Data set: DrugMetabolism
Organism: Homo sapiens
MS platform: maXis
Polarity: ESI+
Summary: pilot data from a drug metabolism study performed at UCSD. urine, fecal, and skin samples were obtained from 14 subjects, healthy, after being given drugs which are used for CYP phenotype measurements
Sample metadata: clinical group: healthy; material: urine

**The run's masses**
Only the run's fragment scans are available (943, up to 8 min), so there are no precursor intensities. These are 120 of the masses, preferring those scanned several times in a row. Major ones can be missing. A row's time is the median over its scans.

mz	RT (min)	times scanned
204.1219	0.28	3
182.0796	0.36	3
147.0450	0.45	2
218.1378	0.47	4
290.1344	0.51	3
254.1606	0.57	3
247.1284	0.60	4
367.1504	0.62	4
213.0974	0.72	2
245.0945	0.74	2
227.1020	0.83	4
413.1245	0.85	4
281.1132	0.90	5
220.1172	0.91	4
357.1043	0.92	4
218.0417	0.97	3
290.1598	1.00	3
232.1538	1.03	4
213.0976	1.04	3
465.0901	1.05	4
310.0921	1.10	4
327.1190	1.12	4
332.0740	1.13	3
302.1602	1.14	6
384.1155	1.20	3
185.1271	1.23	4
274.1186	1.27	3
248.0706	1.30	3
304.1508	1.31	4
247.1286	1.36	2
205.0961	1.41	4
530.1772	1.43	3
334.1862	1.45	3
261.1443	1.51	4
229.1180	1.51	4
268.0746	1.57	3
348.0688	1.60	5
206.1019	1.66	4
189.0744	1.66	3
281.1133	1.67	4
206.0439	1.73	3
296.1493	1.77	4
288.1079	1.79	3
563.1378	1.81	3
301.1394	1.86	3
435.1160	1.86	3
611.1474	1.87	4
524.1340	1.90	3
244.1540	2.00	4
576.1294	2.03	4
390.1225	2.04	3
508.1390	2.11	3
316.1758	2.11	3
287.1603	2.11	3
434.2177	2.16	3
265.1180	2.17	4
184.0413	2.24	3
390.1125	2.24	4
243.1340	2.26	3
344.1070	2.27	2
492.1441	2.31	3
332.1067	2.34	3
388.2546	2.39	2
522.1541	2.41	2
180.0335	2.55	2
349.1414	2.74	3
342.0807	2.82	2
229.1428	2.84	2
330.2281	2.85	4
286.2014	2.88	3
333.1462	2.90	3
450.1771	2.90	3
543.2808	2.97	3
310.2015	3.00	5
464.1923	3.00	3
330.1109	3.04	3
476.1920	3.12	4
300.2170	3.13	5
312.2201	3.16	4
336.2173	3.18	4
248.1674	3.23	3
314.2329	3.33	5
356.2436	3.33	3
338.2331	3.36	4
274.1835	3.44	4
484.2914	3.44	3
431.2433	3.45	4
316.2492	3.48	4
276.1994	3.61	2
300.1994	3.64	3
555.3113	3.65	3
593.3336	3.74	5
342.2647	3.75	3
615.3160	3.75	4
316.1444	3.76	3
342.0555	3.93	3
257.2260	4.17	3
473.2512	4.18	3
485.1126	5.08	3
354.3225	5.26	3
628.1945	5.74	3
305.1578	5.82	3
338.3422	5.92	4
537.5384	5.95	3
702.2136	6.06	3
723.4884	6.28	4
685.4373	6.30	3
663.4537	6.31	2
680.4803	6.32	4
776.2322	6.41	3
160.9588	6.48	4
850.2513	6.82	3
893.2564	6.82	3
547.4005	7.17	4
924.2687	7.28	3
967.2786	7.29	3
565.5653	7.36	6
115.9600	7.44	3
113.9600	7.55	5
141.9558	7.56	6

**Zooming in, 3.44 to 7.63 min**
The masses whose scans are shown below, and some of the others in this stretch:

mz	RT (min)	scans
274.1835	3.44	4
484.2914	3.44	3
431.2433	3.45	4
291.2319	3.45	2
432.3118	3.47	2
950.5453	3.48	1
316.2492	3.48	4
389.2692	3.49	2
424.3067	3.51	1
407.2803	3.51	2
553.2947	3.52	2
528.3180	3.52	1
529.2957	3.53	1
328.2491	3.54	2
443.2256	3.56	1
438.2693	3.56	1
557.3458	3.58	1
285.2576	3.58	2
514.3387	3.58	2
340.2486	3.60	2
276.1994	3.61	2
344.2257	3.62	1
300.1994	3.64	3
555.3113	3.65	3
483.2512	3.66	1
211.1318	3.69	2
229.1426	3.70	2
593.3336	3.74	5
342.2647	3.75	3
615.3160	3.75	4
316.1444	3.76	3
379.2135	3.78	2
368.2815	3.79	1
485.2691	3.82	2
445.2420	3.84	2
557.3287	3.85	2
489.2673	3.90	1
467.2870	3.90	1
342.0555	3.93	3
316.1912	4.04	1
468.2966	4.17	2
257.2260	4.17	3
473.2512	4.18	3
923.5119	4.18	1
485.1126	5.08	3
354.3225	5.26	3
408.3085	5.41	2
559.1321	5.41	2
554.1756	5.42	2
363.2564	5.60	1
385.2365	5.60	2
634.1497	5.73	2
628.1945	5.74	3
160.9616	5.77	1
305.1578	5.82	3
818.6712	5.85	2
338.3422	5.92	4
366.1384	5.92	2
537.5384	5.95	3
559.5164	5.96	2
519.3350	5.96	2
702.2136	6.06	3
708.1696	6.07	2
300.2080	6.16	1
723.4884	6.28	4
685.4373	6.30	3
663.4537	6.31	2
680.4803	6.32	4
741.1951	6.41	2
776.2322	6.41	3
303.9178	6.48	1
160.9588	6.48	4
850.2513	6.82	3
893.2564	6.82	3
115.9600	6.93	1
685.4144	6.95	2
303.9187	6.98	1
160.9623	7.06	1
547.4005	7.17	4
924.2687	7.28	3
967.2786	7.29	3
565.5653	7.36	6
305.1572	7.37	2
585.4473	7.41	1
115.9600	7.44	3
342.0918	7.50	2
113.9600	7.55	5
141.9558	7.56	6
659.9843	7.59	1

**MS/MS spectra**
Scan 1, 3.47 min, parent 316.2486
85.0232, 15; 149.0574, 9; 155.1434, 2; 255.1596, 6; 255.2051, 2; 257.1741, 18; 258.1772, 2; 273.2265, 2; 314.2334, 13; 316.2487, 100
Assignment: The ion is C17H34NO4+.

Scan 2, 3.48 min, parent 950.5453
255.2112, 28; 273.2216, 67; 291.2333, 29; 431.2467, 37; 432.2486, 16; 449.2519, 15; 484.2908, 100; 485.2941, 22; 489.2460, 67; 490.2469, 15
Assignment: Tentatively Androsterone glucuronide, CC12CCC3C(CCC4CC(OC5OC(C(=O)O)C(O)C(O)C5O)CCC43C)C1CCC2=O or a related isomer (C25H38O8, [2M+NH4]+). Likely class: Steroids and steroid derivatives. Another ion of the same compound would help confirm this.
Peaks: 255.2112 C19H27+; 273.2216 C19H29O+; 431.2467 C18H39O11+; 449.2519 C25H37O7+; 484.2908 C25H42NO8+; 489.2460 C27H37O8+

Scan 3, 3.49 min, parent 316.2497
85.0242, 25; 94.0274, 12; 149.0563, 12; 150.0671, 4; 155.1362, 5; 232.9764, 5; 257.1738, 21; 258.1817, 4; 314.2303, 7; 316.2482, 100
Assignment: Ion formula probably C17H34NO4+.

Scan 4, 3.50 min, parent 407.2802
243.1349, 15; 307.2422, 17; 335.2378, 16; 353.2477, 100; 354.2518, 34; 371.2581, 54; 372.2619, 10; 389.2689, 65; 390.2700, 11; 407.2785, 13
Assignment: The ion is C24H39O5+.
Peaks: 307.2422 C23H31+; 353.2477 C24H33O2+; 371.2581 C24H35O3+; 389.2689 C24H37O4+; 407.2785 C24H39O5+ (precursor)

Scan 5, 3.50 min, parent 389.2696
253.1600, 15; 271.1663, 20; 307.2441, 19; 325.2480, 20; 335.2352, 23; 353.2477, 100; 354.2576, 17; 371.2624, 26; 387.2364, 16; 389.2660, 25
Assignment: Ion formula probably C24H37O4+.

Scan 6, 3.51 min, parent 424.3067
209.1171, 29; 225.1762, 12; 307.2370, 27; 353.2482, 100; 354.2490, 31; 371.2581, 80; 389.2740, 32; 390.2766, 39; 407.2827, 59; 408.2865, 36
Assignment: Tentatively 3-alpha-7-beta-12-keto, CC(CCC(=O)O)C1CCC2C3C(O)CC4CC(O)CCC4(C)C3CC(=O)C12C (C24H38O5, [M+NH4]+). Likely class: Steroids and steroid derivatives.
Peaks: 209.1171 C12H17O3+; 353.2482 C24H33O2+; 371.2581 C24H35O3+; 390.2766 C24H38O4+•; 408.2865 C24H40O5+•
Ranked candidates for C24H38O5 [M+NH4]+: 3-alpha-7-beta-12-keto, CC(CCC(=O)O)C1CCC2C3C(O)CC4CC(O)CCC4(C)C3CC(=O)C12C: 0.56; 7-Ketodeoxycholic acid, CC(CCC(=O)O)C1CCC2C3C(=O)CC4CC(O)CCC4(C)C3CC(O)C12C: 0.09; 3beta,7alpha,12alpha-Trihydroxychol-5-en-24-oic Acid, CC(CCC(=O)O)C1CCC2C3C(O)C=C4CC(O)CCC4(C)C3CC(O)C12C: 0.04; other: 0.31

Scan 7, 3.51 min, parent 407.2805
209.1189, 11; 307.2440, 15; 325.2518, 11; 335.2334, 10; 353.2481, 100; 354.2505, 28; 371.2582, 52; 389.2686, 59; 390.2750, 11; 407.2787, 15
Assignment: Elutes with scan 6, and the two masses fit one molecule, C24H38O5, as [M+NH4]+ there and [M+H]+ here. Tentatively 3-alpha-7-beta-12-keto, CC(CCC(=O)O)C1CCC2C3C(O)CC4CC(O)CCC4(C)C3CC(=O)C12C (C24H38O5, [M+H]+). Likely class: Steroids and steroid derivatives. This scan alone may not settle the call.
Peaks: 325.2518 C23H33O+; 353.2481 C24H33O2+; 371.2582 C24H35O3+; 389.2686 C24H37O4+; 390.2750 C24H38O4+•; 407.2787 C24H39O5+ (precursor)
Ranked candidates for C24H38O5 [M+H]+: 3-alpha-7-beta-12-keto, CC(CCC(=O)O)C1CCC2C3C(O)CC4CC(O)CCC4(C)C3CC(=O)C12C: 0.54; 3alpha,12beta-Dihydroxy-11-oxo-5beta-cholan-24-oic Acid, CC(CCC(=O)O)C1CCC2C3CCC4CC(O)CCC4(C)C3C(=O)C(O)C12C: 0.04; CC(CCC(=O)O)C1CC(=O)C2C3CCC4CC(O)CCC4(C)C3CC(O)C12C: 0.04; other: 0.38

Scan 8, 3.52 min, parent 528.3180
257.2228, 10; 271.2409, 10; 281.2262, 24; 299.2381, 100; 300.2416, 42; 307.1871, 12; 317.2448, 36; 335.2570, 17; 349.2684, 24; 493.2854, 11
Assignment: Ion formula probably C27H46NO9+. Another ion of the same compound would help confirm this.

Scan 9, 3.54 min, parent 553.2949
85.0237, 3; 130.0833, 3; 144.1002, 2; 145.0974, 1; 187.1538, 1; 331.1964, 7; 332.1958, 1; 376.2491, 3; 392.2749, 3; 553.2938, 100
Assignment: Formula: undetermined. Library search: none.

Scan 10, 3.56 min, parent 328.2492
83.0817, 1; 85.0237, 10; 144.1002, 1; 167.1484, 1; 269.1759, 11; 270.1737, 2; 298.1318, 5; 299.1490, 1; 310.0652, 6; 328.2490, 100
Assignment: Ion formula probably C18H34NO4+.

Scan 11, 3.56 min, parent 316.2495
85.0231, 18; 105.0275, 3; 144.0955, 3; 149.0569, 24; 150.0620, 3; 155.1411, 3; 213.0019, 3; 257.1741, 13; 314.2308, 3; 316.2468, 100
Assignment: The ion is C17H34NO4+. This scan alone may not settle the call.

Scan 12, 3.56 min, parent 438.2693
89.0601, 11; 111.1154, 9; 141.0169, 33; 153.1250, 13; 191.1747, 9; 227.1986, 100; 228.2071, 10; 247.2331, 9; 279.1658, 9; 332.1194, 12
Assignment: Ion formula probably C20H40NO9+.
Peaks: 89.0601 C4H9O2+; 141.0169 C6H5O4+; 227.1986 C14H27O2+

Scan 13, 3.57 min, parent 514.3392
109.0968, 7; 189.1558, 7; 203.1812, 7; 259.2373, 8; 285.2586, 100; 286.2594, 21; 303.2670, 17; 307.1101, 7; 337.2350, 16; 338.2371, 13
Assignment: Ion formula probably C27H48NO8+.

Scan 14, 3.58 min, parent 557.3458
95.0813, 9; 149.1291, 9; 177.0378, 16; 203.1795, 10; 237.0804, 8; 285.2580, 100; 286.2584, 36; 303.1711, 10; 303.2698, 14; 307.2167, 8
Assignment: Ion formula probably C28H49N2O9+. This scan alone may not settle the call.
Peaks: 177.0378 C6H9O6+; 203.1795 C15H23+; 285.2580 C21H33+

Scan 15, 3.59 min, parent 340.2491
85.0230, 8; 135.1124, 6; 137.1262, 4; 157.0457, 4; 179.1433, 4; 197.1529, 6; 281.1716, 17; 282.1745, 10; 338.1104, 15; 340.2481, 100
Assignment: Ion formula probably C19H34NO4+. This scan alone may not settle the call.

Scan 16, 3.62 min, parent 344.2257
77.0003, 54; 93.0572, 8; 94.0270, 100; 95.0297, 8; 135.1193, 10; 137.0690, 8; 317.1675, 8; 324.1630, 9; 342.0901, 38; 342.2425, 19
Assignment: Formula: undetermined. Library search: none.

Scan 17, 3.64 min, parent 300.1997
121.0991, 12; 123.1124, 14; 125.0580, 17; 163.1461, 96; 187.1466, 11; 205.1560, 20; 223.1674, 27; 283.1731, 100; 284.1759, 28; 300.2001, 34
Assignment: Mass differences fit NH3 to 283.1731. Formula: undetermined. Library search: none.

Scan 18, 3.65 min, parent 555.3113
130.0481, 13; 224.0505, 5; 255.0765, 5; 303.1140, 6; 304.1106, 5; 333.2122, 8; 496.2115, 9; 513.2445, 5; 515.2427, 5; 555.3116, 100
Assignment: Formula: undetermined. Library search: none.

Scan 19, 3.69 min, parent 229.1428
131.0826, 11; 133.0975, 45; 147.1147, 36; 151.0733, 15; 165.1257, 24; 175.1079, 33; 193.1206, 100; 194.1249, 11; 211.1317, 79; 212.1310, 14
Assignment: The ion is C12H21O4+. This scan alone may not settle the call.

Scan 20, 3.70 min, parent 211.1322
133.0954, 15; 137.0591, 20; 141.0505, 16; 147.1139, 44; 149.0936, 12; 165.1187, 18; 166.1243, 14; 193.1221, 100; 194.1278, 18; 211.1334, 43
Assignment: Likely formula C12H18O3 ([M+H]+, ion C12H19O3+).

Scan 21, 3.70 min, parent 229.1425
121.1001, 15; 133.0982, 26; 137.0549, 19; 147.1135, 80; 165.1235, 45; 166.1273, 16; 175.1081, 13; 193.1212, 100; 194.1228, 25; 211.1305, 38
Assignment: Ion formula probably C12H21O4+. Another ion of the same compound would help confirm this. Some main peaks are unassigned, so the spectrum may be mixed.

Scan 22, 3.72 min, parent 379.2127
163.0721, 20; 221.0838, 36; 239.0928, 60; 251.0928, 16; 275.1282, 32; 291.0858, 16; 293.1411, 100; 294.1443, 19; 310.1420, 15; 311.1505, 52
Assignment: Ion formula probably C22H27N4O2+.
Peaks: 221.0838 C15H11NO+•; 239.0928 C13H11N4O+; 251.0928 C14H11N4O+; 275.1282 C17H15N4+; 293.1411 C19H19NO2+•; 310.1420 C17H18N4O2+•; 311.1505 C17H19N4O2+
Ranked candidates for C22H26N4O2 [M+H]+: CC(C)C1COC(c2cccc(-c3cccc(C4=NC(C(C)C)CO4)n3)n2)=N1: 0.14; other: 0.86

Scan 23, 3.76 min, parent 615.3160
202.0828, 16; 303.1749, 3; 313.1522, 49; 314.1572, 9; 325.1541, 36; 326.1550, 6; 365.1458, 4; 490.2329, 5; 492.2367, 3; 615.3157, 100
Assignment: Tentatively Urobilinogen, CCC1=C(C)C(Cc2[nH]c(Cc3[nH]c(CC4NC(=O)C(C)=C4CC)c(C)c3CCC(=O)O)c(CCC(=O)O)c2C)NC1=O (C33H44N4O6, [M+Na]+).
Peaks: 202.0828 C10H13NNaO2+; 615.3157 C33H44N4NaO6+ (precursor)
Ranked candidates for C33H44N4O6 [M+Na]+: Urobilinogen, CCC1=C(C)C(Cc2[nH]c(Cc3[nH]c(CC4NC(=O)C(C)=C4CC)c(C)c3CCC(=O)O)c(CCC(=O)O)c2C)NC1=O: 0.53; CCC1=C(C)C(Cc2[nH]c(Cc3[nH]c(CC4NC(=O)C(CC)=C4C)c(C)c3CCC(=O)O)c(CCC(=O)O)c2C)NC1=O: 0.16; other: 0.31

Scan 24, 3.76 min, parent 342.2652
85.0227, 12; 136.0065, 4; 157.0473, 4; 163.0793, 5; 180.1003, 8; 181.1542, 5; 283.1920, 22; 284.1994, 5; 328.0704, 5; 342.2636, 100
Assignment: Ion formula probably C19H36NO4+. This scan alone may not settle the call.

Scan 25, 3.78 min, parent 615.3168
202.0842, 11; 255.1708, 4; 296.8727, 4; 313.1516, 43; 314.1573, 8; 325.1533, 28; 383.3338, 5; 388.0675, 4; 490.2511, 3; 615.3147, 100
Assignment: Likely formula C33H44N4O6 ([M+Na]+, ion C33H44N4NaO6+).
Peaks: 313.1516 C16H22N2NaO3+; 615.3147 C33H44N4NaO6+ (precursor)
Ranked candidates for C33H44N4O6 [M+Na]+: Urobilinogen, CCC1=C(C)C(Cc2[nH]c(Cc3[nH]c(CC4NC(=O)C(C)=C4CC)c(C)c3CCC(=O)O)c(CCC(=O)O)c2C)NC1=O: 0.46; other: 0.54

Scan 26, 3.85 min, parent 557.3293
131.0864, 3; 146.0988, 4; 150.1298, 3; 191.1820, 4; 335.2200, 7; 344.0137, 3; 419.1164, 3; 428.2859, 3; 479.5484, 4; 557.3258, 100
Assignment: Mass differences fit C5H7NO3 to 428.2859. Formula: undetermined. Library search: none.

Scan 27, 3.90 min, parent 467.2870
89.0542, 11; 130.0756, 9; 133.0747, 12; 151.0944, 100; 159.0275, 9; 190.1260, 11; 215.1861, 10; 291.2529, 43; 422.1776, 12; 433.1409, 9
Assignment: Mass differences fit C6H8O6 to 291.2529. Low-mass fragments fit 133.0747 C8H9N2+. Formula: undetermined. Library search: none.

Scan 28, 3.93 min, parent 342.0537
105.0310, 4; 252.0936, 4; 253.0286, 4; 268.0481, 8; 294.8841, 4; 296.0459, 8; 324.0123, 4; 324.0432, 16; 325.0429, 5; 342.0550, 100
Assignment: Mass differences fit H2O to 324.0432. Formula: undetermined. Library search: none.

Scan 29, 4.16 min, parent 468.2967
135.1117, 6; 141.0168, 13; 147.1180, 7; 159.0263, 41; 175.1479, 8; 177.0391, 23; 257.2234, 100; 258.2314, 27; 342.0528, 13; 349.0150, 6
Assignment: Ion formula probably C25H42NO7+. Some main peaks are unassigned, so the spectrum may be mixed.

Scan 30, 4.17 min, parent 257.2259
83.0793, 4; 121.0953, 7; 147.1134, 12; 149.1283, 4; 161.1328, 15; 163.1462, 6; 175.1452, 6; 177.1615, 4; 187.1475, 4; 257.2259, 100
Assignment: Ion formula probably C19H29+. This scan alone may not settle the call.

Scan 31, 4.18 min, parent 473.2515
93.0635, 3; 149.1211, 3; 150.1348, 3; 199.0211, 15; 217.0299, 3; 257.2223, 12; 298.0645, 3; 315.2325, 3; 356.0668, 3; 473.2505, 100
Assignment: Ion formula probably C25H38NaO7+.

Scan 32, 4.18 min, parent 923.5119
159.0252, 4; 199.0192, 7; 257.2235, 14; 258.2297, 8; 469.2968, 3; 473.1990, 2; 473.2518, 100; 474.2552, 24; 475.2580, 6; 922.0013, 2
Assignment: Ion formula probably C50H76NaO14+.
Peaks: 159.0252 C4H8NaO5+

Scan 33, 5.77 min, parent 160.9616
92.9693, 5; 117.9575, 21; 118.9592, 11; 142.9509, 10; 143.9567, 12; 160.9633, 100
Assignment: Reads as inorganic or metal-containing ion.

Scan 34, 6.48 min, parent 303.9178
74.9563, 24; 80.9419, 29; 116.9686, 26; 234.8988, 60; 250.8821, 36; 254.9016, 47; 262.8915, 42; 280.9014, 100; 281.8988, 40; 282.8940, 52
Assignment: Reads as inorganic or metal-containing ion.

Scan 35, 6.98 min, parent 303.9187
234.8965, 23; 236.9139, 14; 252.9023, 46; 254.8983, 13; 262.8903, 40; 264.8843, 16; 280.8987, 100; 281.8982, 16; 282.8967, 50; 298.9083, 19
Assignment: Reads as inorganic or metal-containing ion.

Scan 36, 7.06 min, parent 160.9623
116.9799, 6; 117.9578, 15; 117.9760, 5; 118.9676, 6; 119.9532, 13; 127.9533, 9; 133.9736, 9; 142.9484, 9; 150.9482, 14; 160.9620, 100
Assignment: Reads as inorganic or metal-containing ion.

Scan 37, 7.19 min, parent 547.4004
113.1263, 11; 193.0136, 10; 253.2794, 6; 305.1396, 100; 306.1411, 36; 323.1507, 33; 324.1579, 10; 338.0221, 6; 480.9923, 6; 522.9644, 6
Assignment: The ion is C33H55O6+. This scan alone may not settle the call.

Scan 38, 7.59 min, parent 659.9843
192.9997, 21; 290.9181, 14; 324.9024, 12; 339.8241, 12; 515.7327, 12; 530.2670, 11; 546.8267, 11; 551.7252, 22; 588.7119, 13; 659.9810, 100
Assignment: Reads as inorganic or metal-containing ion.

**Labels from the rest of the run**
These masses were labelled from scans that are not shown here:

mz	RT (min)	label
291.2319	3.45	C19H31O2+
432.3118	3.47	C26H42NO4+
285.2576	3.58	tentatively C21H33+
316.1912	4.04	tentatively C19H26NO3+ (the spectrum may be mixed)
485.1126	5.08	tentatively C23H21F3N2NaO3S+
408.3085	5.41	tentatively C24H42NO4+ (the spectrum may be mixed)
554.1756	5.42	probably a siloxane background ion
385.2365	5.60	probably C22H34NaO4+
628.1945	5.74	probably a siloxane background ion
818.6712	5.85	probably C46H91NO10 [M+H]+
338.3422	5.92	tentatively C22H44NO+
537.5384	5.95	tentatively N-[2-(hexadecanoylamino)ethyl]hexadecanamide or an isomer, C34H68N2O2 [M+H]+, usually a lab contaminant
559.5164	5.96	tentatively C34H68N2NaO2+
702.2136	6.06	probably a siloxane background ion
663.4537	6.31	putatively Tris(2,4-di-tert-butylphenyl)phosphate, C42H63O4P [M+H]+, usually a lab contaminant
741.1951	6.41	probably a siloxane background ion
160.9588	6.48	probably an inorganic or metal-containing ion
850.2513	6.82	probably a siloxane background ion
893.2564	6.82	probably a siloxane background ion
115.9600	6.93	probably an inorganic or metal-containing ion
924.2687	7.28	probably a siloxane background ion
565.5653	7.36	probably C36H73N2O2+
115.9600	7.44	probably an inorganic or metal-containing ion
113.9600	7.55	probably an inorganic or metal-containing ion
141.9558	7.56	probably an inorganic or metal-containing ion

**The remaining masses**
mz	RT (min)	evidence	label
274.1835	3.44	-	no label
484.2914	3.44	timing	probably [M+NH4]+ of the molecule that gives 950.5453 (tentatively Androsterone glucuronide or an isomer)
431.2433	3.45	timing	probably [M+H-2H2O]+ of the molecule that gives 950.5453 (tentatively Androsterone glucuronide or an isomer)
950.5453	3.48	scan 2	tentatively Androsterone glucuronide or an isomer, C25H38O8 [2M+NH4]+
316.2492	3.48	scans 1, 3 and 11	probably C17H34NO4+
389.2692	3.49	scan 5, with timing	probably [M+H-H2O]+ of the molecule that gives 407.2803 (tentatively 3-alpha-7-beta-12-keto)
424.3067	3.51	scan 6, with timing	probably [M+NH4]+ of the molecule that gives 407.2803 (tentatively 3-alpha-7-beta-12-keto)
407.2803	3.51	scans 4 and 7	tentatively 3-alpha-7-beta-12-keto, C24H38O5 [M+H]+
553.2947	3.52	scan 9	no label
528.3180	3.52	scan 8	tentatively C27H46NO9+
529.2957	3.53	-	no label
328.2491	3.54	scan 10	tentatively C18H34NO4+
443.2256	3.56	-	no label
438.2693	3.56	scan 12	tentatively C20H40NO9+
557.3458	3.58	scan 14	tentatively C28H49N2O9+
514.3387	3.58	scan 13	tentatively C27H48NO8+
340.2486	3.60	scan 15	tentatively C19H34NO4+
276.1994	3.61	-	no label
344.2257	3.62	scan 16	no label
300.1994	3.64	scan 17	no label
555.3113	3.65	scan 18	no label
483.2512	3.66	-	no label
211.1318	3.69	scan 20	probably C12H18O3 [M+H]+
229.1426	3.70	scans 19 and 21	probably C12H21O4+
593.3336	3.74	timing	probably [M+H]+ of the molecule that gives 615.3160 (tentatively Urobilinogen)
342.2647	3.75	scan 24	tentatively C19H36NO4+
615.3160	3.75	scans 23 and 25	tentatively Urobilinogen, C33H44N4O6 [M+Na]+
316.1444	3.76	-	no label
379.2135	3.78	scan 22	tentatively C22H27N4O2+
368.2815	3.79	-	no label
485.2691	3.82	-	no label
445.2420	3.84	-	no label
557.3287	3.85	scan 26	no label
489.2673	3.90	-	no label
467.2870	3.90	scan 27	no label
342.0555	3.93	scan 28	no label
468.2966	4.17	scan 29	tentatively C25H42NO7+ (the spectrum may be mixed)
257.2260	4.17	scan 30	tentatively C19H29+
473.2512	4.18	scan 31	tentatively C25H38NaO7+
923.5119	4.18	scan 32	tentatively C50H76NaO14+
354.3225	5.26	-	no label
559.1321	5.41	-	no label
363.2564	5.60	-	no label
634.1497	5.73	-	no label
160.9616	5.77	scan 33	probably an inorganic or metal-containing ion
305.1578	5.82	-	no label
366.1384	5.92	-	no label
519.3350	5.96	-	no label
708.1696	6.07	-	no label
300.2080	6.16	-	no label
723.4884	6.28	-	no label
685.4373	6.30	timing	probably [M+Na]+ of the molecule that gives 663.4537 (putatively Tris(2,4-di-tert-butylphenyl)phosphate), usually a lab contaminant
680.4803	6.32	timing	probably [M+NH4]+ of the molecule that gives 663.4537 (putatively Tris(2,4-di-tert-butylphenyl)phosphate), usually a lab contaminant
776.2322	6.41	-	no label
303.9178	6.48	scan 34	probably an inorganic or metal-containing ion
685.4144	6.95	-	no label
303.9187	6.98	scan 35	probably an inorganic or metal-containing ion
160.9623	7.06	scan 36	probably an inorganic or metal-containing ion
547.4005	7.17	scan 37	probably C33H55O6+
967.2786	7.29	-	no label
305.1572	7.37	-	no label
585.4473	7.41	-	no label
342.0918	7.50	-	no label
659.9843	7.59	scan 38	probably an inorganic or metal-containing ion

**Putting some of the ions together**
- At 3.48 min, 3 masses probably come from one molecule, tentatively Androsterone glucuronide or an isomer (C25H38O8): 950.5453 [2M+NH4]+, 484.2914 [M+NH4]+ and 431.2433 [M+H-2H2O]+.
- At 3.51 min, 3 masses probably come from one molecule, tentatively 3-alpha-7-beta-12-keto (C24H38O5): 407.2803 [M+H]+, 424.3067 [M+NH4]+ and 389.2692 [M+H-H2O]+.
- At 3.75 min, 2 masses probably come from one molecule, tentatively Urobilinogen (C33H44N4O6): 615.3160 [M+Na]+ and 593.3336 [M+H]+.
- At 6.31 min, 3 masses probably come from one molecule, putatively Tris(2,4-di-tert-butylphenyl)phosphate (C42H63O4P), usually a lab contaminant: 663.4537 [M+H]+, 685.4373 [M+Na]+ and 680.4803 [M+NH4]+.